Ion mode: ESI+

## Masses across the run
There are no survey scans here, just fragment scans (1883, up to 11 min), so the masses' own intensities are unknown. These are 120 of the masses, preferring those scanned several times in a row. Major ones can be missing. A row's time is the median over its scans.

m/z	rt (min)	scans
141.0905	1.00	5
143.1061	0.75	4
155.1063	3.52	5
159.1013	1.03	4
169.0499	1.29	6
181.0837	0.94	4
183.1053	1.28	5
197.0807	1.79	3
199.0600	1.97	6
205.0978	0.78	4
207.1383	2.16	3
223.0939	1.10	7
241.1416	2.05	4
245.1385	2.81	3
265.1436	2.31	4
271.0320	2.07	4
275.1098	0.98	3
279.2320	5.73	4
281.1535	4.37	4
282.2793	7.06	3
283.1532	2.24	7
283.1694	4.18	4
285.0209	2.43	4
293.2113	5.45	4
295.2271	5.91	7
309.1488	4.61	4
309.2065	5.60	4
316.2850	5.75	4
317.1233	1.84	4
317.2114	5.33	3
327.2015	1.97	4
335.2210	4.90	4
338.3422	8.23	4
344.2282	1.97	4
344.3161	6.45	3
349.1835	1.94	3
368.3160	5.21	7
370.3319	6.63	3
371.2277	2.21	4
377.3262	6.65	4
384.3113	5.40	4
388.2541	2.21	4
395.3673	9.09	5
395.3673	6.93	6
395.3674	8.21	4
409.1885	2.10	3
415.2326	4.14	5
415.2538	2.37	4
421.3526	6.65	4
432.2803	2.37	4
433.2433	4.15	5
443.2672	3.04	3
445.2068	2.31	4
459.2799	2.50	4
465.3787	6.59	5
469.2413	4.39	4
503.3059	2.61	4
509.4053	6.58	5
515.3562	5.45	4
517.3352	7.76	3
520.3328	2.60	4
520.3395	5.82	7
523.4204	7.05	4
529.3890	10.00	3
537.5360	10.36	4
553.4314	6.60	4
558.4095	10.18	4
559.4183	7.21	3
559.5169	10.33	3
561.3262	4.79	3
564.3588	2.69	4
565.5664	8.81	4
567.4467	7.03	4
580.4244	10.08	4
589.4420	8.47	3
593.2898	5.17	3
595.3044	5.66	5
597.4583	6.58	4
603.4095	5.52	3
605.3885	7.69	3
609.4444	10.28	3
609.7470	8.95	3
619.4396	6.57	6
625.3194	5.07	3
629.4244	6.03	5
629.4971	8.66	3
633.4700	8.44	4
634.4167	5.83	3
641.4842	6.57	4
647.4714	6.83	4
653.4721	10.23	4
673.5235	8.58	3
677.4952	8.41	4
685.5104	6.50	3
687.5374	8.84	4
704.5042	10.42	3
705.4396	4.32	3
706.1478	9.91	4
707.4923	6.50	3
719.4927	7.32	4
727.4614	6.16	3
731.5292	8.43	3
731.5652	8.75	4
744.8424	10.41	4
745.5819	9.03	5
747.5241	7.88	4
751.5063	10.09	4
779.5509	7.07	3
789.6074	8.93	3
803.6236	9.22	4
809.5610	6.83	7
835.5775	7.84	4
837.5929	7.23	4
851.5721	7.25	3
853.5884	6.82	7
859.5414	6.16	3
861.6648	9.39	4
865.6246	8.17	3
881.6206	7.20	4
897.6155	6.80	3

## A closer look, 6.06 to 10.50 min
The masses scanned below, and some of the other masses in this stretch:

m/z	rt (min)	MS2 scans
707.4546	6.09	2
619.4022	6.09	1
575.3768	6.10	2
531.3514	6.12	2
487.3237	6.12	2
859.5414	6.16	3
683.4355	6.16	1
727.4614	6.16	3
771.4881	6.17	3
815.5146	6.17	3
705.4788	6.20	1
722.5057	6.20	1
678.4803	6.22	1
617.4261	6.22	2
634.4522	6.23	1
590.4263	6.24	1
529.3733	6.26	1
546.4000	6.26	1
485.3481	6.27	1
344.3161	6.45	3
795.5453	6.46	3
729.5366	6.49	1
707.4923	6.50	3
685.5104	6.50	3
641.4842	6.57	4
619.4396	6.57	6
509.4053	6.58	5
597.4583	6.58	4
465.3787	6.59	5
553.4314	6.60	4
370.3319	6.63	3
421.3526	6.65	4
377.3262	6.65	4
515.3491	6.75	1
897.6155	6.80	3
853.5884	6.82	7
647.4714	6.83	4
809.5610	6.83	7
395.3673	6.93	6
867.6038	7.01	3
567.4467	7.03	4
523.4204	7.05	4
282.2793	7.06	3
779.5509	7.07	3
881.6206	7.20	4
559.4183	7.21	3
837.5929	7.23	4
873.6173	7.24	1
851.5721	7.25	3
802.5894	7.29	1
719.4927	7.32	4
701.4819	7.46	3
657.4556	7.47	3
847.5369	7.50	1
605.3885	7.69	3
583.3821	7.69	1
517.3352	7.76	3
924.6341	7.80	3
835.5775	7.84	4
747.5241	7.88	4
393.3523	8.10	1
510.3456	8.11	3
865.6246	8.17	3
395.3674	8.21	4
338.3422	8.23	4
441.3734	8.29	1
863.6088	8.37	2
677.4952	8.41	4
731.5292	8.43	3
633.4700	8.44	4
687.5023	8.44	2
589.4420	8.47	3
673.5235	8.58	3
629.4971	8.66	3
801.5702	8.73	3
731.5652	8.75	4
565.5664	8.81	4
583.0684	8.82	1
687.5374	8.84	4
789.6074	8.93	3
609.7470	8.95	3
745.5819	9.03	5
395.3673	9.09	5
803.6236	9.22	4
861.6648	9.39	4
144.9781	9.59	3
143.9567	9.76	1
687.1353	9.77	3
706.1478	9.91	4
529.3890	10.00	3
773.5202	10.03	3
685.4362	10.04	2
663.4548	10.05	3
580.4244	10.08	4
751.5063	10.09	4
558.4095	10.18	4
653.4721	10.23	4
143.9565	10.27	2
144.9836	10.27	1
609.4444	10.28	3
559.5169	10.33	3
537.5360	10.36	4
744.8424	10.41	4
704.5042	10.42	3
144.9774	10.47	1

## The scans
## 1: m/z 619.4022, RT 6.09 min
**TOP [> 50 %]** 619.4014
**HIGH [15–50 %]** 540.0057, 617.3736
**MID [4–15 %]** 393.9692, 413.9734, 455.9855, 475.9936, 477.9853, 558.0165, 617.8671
Best ion formula, uncertain: C30H60NaO11+. A better scan would help confirm this. Some main peaks are unassigned, so the spectrum may be mixed.

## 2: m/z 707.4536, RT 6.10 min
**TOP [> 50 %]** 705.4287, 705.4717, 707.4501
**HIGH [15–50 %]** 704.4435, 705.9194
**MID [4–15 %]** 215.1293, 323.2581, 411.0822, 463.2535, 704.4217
Best ion formula, uncertain: C34H68NaO13+. A better scan would help confirm this. Some main peaks are unassigned, so the spectrum may be mixed.

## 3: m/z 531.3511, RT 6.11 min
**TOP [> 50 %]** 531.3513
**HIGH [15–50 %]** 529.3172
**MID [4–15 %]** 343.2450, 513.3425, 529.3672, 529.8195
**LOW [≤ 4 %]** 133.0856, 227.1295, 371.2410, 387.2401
By mass alone: 133.0856 C6H13O3+. Possible markers: 133.0856 (polyethylene glycol unit). No confident formula. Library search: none.

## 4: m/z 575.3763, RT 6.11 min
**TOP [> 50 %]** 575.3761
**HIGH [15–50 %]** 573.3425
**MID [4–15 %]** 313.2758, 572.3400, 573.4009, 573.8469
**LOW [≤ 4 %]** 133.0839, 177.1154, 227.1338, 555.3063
Best ion formula, uncertain: C28H56NaO10+. A better scan would help confirm this.

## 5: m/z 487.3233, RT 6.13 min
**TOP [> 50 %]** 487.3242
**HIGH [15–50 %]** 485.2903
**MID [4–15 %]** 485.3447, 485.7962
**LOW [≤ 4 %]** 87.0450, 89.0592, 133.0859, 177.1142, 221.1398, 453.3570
Best ion formula, uncertain: C24H48NaO8+. Another ion of the same compound would help confirm this.

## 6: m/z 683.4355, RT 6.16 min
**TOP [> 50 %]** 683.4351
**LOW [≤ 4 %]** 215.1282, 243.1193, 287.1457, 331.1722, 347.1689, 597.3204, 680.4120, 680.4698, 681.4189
Best ion formula, uncertain: C37H63O11+. A better scan would help confirm this.

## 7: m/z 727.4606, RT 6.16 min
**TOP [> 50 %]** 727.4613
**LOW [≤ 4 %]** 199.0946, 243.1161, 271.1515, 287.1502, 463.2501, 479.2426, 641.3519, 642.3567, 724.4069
Best ion formula, uncertain: C39H67O12+.

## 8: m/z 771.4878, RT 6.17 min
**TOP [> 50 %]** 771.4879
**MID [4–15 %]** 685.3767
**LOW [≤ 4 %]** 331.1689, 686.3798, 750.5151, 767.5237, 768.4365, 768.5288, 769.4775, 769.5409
Best ion formula, uncertain: C41H71O13+. A better scan would help confirm this.

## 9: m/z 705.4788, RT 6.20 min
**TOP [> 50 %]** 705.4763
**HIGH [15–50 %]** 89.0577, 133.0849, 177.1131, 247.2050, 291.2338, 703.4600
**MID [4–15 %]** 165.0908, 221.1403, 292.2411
Best ion formula, uncertain: C37H69O12+. A better scan would help confirm this.

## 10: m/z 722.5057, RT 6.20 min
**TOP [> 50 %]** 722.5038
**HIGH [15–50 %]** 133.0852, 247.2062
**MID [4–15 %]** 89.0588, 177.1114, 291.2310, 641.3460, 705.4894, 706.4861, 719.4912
Best ion formula, uncertain: C37H72NO12+.

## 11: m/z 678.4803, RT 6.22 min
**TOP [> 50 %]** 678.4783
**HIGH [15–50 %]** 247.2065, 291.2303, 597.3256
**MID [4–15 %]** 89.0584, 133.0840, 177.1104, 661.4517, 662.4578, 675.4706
Best ion formula, uncertain: C35H68NO11+. A better scan would help confirm this.

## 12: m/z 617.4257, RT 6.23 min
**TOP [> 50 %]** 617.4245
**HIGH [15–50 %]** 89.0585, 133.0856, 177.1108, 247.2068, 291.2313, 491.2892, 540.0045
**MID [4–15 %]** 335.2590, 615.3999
Nonoxynol-9, CCCCCCCCCc1ccc(OCCOCCOCCOCCOCCOCCOCCOCCOCCO)cc1 or a close isomer (C33H60O10, [M+H]+).

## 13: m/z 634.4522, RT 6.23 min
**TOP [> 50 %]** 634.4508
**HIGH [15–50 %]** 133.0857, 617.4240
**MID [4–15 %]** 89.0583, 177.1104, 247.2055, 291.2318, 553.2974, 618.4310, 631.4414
Appears at about the same time as scan 12, and the two masses fit one molecule, C33H60O10, as [M+H]+ there and [M+NH4]+ here. Tentatively Nonoxynol-9, CCCCCCCCCc1ccc(OCCOCCOCCOCCOCCOCCOCCOCCOCCO)cc1 (C33H60O10, [M+NH4]+).

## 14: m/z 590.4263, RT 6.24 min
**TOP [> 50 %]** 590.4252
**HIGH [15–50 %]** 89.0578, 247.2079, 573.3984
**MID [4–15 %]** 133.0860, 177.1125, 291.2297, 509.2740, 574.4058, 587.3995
Best ion formula, uncertain: C31H60NO9+. A better scan would help confirm this.

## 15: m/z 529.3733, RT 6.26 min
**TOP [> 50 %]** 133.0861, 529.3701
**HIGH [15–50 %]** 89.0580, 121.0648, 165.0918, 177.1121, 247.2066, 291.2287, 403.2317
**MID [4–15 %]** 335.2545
Ion formula C29H53O8+; adduct and structure open. Another ion of the same compound would help confirm this.

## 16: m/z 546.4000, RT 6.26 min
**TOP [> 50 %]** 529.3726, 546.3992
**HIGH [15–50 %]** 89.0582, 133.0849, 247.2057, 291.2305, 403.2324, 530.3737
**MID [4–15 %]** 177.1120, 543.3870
C29H56NO8+; most likely C29H52O8 as [M+NH4]+. No structure assigned. Estimated probability 0.85.
Peak assignments: 546.3992 C29H56NO8+ precursor; 529.3726 C29H53O8+ (loss of NH3); 291.2305 C19H31O2+
Possible structures for C29H52O8 [M+NH4]+ (probability): CCCCCCC(C)(C)c1ccc(OCCOCCOCCOCCOCCOCCOCCO)cc1 (0.21); CCCCCCCCCc1ccc(OCCOCCOCCOCCOCCOCCOCCO)cc1 (0.12); not listed (0.67)

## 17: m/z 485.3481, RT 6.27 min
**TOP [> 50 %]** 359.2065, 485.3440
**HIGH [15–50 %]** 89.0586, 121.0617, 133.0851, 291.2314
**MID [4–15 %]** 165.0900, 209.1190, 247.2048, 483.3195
C27H49O7+; most likely C27H48O7 as [M+H]+. No structure assigned.

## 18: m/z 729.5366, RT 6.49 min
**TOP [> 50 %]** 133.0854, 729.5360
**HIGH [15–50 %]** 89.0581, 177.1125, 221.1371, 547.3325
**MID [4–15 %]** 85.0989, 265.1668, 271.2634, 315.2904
Best ion formula, uncertain: C37H77O13+. A better scan would help confirm this.

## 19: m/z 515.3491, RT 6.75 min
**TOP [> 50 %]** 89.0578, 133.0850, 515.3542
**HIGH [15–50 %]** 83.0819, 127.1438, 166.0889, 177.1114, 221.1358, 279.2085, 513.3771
By mass alone: 133.0850 C6H13O3+. Possible markers: 133.0850 (polyethylene glycol unit). No confident formula. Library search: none.

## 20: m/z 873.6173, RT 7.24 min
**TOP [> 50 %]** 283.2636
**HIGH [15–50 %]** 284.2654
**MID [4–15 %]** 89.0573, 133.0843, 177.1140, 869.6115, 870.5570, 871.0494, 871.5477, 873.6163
Best ion formula, uncertain: C44H89O16+. Another ion of the same compound would help confirm this.

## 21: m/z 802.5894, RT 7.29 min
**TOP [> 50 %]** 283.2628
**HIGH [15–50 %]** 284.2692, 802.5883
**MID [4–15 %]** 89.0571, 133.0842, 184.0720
Best ion formula, uncertain: C40H84NO14+. Another ion of the same compound would help confirm this. Estimated probability 0.71.
Peak assignments: 802.5883 C40H84NO14+ precursor; 283.2628 C18H35O2+

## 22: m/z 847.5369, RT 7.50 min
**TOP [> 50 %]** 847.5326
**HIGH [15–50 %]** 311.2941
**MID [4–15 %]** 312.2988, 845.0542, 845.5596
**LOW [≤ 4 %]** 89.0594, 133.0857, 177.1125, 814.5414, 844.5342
By mass alone: 133.0857 C6H13O3+, 89.0594 C4H9O2+. No confident formula. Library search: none.

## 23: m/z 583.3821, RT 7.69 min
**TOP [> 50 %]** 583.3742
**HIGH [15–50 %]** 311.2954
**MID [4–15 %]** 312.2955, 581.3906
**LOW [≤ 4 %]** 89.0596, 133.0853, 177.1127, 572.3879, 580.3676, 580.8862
By mass alone: 133.0853 C6H13O3+, 89.0596 C4H9O2+. No confident formula. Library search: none.

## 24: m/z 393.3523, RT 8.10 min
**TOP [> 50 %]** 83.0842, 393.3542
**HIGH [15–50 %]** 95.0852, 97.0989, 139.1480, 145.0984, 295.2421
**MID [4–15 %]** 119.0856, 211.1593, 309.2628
By mass alone: 139.1480 C10H19+, 95.0852 C7H11+. No confident formula. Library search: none.

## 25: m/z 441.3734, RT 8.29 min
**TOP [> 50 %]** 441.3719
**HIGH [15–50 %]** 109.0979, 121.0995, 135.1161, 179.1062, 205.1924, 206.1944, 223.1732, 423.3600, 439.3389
Ion formula C30H49O2+; adduct and structure open. A better scan would help confirm this.

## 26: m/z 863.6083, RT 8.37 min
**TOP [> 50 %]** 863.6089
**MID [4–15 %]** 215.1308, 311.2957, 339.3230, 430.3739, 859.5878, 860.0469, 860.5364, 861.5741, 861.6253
No confident formula. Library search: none.

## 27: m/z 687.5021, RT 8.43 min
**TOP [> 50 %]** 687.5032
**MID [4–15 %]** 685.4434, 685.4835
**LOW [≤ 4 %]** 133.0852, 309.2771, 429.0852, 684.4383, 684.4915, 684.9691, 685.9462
By mass alone: 133.0852 C6H13O3+. Possible markers: 133.0852 (polyethylene glycol unit). No confident formula. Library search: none.

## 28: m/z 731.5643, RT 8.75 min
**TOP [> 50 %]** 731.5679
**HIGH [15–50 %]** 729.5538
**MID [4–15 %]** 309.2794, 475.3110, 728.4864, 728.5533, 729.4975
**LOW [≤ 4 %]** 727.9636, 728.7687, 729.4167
No confident formula. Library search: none.

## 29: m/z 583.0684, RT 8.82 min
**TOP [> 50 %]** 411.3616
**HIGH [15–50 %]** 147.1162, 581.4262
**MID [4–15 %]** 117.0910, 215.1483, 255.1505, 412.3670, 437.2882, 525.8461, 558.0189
By mass alone: 147.1162 C11H15+, 117.0910 C6H13O2+. No confident formula. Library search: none.

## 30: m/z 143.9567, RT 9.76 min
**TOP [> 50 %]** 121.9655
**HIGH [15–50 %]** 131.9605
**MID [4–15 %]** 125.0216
Reads as inorganic or metal-containing ion. A better scan would help confirm this. Estimated probability 0.77.

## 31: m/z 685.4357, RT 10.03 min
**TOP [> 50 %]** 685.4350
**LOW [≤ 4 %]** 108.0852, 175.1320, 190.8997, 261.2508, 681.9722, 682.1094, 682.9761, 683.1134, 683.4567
Ion formula C42H63NaO4P+; adduct and structure open. Another ion of the same compound would help confirm this.

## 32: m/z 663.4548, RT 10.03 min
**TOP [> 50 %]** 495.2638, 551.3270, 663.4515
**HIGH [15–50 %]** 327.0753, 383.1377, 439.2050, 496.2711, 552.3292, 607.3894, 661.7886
Likely Tris(2,4-di-tert-butylphenyl)phosphate, CC(C)(C)c1ccc(OP(=O)(Oc2ccc(C(C)(C)C)cc2C(C)(C)C)Oc2ccc(C(C)(C)C)cc2C(C)(C)C)c(C(C)(C)C)c1 (C42H63O4P, [M+H]+). Estimated probability 0.82. Likely class: Organic phosphoric acids and derivatives.
Peak assignments: 663.4515 C42H64O4P+ precursor; 607.3894 C38H56O4P+ (loss of C4H8); 551.3270 C34H48O4P+ (loss of C8H16); 496.2711 C30H41O4P+•; 495.2638 C30H40O4P+ (loss of C12H24); 383.1377 C22H24O4P+
Possible structures for C42H63O4P [M+H]+ (probability): Tris(2,4-di-tert-butylphenyl)phosphate, CC(C)(C)c1ccc(OP(=O)(Oc2ccc(C(C)(C)C)cc2C(C)(C)C)Oc2ccc(C(C)(C)C)cc2C(C)(C)C)c(C(C)(C)C)c1 (0.82); not listed (0.18)

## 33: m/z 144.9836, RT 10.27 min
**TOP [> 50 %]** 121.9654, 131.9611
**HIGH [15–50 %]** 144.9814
Reads as inorganic or metal-containing ion. Estimated probability 0.80.

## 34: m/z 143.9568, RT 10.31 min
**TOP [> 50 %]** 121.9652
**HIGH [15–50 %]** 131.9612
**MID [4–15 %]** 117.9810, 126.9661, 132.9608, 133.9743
Reads as inorganic or metal-containing ion. A better scan would help confirm this. Estimated probability 0.78.

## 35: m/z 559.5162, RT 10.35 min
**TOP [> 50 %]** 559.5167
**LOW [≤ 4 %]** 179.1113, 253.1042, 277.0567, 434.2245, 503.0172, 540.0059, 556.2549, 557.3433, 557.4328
Best ion formula, uncertain: C34H68N2NaO2+. Another ion of the same compound would help confirm this.

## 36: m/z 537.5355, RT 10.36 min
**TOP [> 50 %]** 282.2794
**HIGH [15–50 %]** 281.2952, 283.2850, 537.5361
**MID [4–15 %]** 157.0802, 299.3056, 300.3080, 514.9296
Ion formula C34H69N2O2+; adduct and structure open. A better scan would help confirm this.

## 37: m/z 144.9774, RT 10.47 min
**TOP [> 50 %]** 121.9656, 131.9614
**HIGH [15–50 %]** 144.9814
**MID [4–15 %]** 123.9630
Reads as inorganic or metal-containing ion. Estimated probability 0.80.

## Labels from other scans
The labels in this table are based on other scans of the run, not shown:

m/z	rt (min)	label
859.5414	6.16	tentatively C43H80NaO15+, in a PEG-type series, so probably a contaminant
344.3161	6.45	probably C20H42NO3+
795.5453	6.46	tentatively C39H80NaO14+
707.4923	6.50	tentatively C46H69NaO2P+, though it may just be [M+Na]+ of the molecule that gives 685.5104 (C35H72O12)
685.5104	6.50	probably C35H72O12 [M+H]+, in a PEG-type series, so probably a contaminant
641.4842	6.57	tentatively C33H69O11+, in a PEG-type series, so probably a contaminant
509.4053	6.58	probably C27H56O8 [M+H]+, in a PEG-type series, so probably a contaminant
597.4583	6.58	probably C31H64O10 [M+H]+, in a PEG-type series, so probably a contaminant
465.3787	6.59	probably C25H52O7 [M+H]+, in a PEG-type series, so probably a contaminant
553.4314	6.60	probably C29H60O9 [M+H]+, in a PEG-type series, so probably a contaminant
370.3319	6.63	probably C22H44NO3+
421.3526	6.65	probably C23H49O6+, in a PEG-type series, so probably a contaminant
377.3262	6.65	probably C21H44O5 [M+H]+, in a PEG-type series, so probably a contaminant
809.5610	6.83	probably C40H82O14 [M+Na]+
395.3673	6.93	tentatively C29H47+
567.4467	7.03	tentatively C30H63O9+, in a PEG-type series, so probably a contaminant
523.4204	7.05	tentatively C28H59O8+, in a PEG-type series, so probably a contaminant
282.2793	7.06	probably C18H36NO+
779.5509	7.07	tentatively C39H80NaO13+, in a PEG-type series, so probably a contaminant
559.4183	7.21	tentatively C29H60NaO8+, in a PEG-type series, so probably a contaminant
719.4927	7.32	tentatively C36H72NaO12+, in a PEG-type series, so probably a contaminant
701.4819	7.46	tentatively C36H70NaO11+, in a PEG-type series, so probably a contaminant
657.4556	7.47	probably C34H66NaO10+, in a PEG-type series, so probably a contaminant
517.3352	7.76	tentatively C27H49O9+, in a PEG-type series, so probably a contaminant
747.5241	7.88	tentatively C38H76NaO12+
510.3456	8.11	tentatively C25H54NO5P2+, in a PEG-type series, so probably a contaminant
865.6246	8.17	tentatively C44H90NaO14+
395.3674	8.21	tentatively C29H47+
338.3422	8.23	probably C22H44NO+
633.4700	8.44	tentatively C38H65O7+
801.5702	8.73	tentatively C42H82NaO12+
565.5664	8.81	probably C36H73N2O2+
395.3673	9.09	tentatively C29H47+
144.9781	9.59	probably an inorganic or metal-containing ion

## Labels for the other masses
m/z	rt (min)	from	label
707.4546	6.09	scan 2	tentatively C34H68NaO13+ (the spectrum may be mixed), in a PEG-type series, so probably a contaminant
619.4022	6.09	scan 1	tentatively C30H60NaO11+ (the spectrum may be mixed), in a PEG-type series, so probably a contaminant
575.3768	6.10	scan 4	tentatively C28H56NaO10+, in a PEG-type series, so probably a contaminant
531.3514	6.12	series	likely an ethoxylated polymer, in a series with steps of C2H4O
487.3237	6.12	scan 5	tentatively C24H48NaO8+, in a PEG-type series, so probably a contaminant
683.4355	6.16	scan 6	tentatively C37H63O11+, in a PEG-type series, so probably a contaminant
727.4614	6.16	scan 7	tentatively C39H67O12+, in a PEG-type series, so probably a contaminant
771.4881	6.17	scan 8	tentatively C41H71O13+, in a PEG-type series, so probably a contaminant
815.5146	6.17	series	likely an ethoxylated polymer, in a series with steps of C2H4O
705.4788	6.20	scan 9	tentatively C37H69O12+
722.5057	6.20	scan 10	tentatively C37H72NO12+, in a PEG-type series, so probably a contaminant
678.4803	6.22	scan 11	tentatively C35H68NO11+, in a PEG-type series, so probably a contaminant
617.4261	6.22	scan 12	likely Nonoxynol-9 or an isomer, C33H60O10 [M+H]+, usually a lab contaminant
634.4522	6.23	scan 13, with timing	probably [M+NH4]+ of the molecule that gives 617.4261 (likely Nonoxynol-9 or an isomer), usually a lab contaminant
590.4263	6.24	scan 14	tentatively C31H60NO9+, in a PEG-type series, so probably a contaminant
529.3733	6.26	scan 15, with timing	probably [M+H]+ of the molecule that gives 546.4000 (C29H52O8), in a PEG-type series, so probably a contaminant
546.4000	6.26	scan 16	probably C29H52O8 [M+NH4]+, in a PEG-type series, so probably a contaminant
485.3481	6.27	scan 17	probably C27H48O7 [M+H]+
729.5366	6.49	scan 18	tentatively C37H77O13+, in a PEG-type series, so probably a contaminant
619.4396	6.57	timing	probably [M+Na]+ of the molecule that gives 597.4583 (C31H64O10), in a PEG-type series, so probably a contaminant
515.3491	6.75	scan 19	not assigned
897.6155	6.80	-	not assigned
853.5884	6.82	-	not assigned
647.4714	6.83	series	likely an ethoxylated polymer, in a series with steps of C2H4O
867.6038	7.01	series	likely an ethoxylated polymer, in a series with steps of C2H4O
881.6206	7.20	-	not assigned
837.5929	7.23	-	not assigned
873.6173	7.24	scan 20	tentatively C44H89O16+
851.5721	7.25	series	likely an ethoxylated polymer, in a series with steps of C2H4O
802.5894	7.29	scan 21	tentatively C40H84NO14+
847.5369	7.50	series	likely an ethoxylated polymer, in a series with steps of C2H4O
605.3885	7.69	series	likely an ethoxylated polymer, in a series with steps of C2H4O
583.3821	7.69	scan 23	not assigned
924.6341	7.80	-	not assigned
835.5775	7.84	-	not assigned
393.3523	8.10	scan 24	not assigned
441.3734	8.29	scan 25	probably C30H49O2+
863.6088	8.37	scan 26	not assigned
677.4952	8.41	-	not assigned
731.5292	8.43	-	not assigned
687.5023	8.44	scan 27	not assigned
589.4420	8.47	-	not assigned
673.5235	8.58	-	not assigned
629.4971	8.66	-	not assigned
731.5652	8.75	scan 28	not assigned
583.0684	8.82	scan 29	not assigned
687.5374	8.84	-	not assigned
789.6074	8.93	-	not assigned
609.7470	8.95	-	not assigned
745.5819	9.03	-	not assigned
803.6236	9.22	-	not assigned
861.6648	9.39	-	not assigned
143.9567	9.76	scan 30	probably an inorganic or metal-containing ion
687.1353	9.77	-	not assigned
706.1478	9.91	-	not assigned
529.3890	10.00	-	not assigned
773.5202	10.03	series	likely an ethoxylated polymer, in a series with steps of C2H4O
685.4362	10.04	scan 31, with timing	probably [M+Na]+ of the molecule that gives 663.4548 (likely Tris(2,4-di-tert-butylphenyl)phosphate), usually a lab contaminant
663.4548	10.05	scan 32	likely Tris(2,4-di-tert-butylphenyl)phosphate, C42H63O4P [M+H]+, usually a lab contaminant
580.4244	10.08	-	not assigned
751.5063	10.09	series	likely an ethoxylated polymer, in a series with steps of C2H4O
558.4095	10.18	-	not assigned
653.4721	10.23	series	likely an ethoxylated polymer, in a series with steps of C2H4O
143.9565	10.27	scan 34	probably an inorganic or metal-containing ion
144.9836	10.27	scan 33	probably an inorganic or metal-containing ion
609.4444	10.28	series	likely an ethoxylated polymer, in a series with steps of C2H4O
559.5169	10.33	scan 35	tentatively C34H68N2NaO2+
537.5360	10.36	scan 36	probably C34H69N2O2+
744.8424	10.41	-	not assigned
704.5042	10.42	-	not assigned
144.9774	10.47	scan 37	probably an inorganic or metal-containing ion

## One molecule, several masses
- At 6.22 min, 2 masses probably come from one molecule, likely Nonoxynol-9 or an isomer (C33H60O10), usually a lab contaminant: 617.4261 [M+H]+ and 634.4522 [M+NH4]+.
- At 6.26 min, 2 masses probably come from one molecule, C29H52O8, in a PEG-type series, so probably a contaminant: 546.4000 [M+NH4]+ and 529.3733 [M+H]+.
- At 6.58 min, 2 masses probably come from one molecule, C31H64O10, in a PEG-type series, so probably a contaminant: 597.4583 [M+H]+ and 619.4396 [M+Na]+.
- At 10.05 min, 2 masses probably come from one molecule, likely Tris(2,4-di-tert-butylphenyl)phosphate (C42H63O4P), usually a lab contaminant: 663.4548 [M+H]+ and 685.4362 [M+Na]+.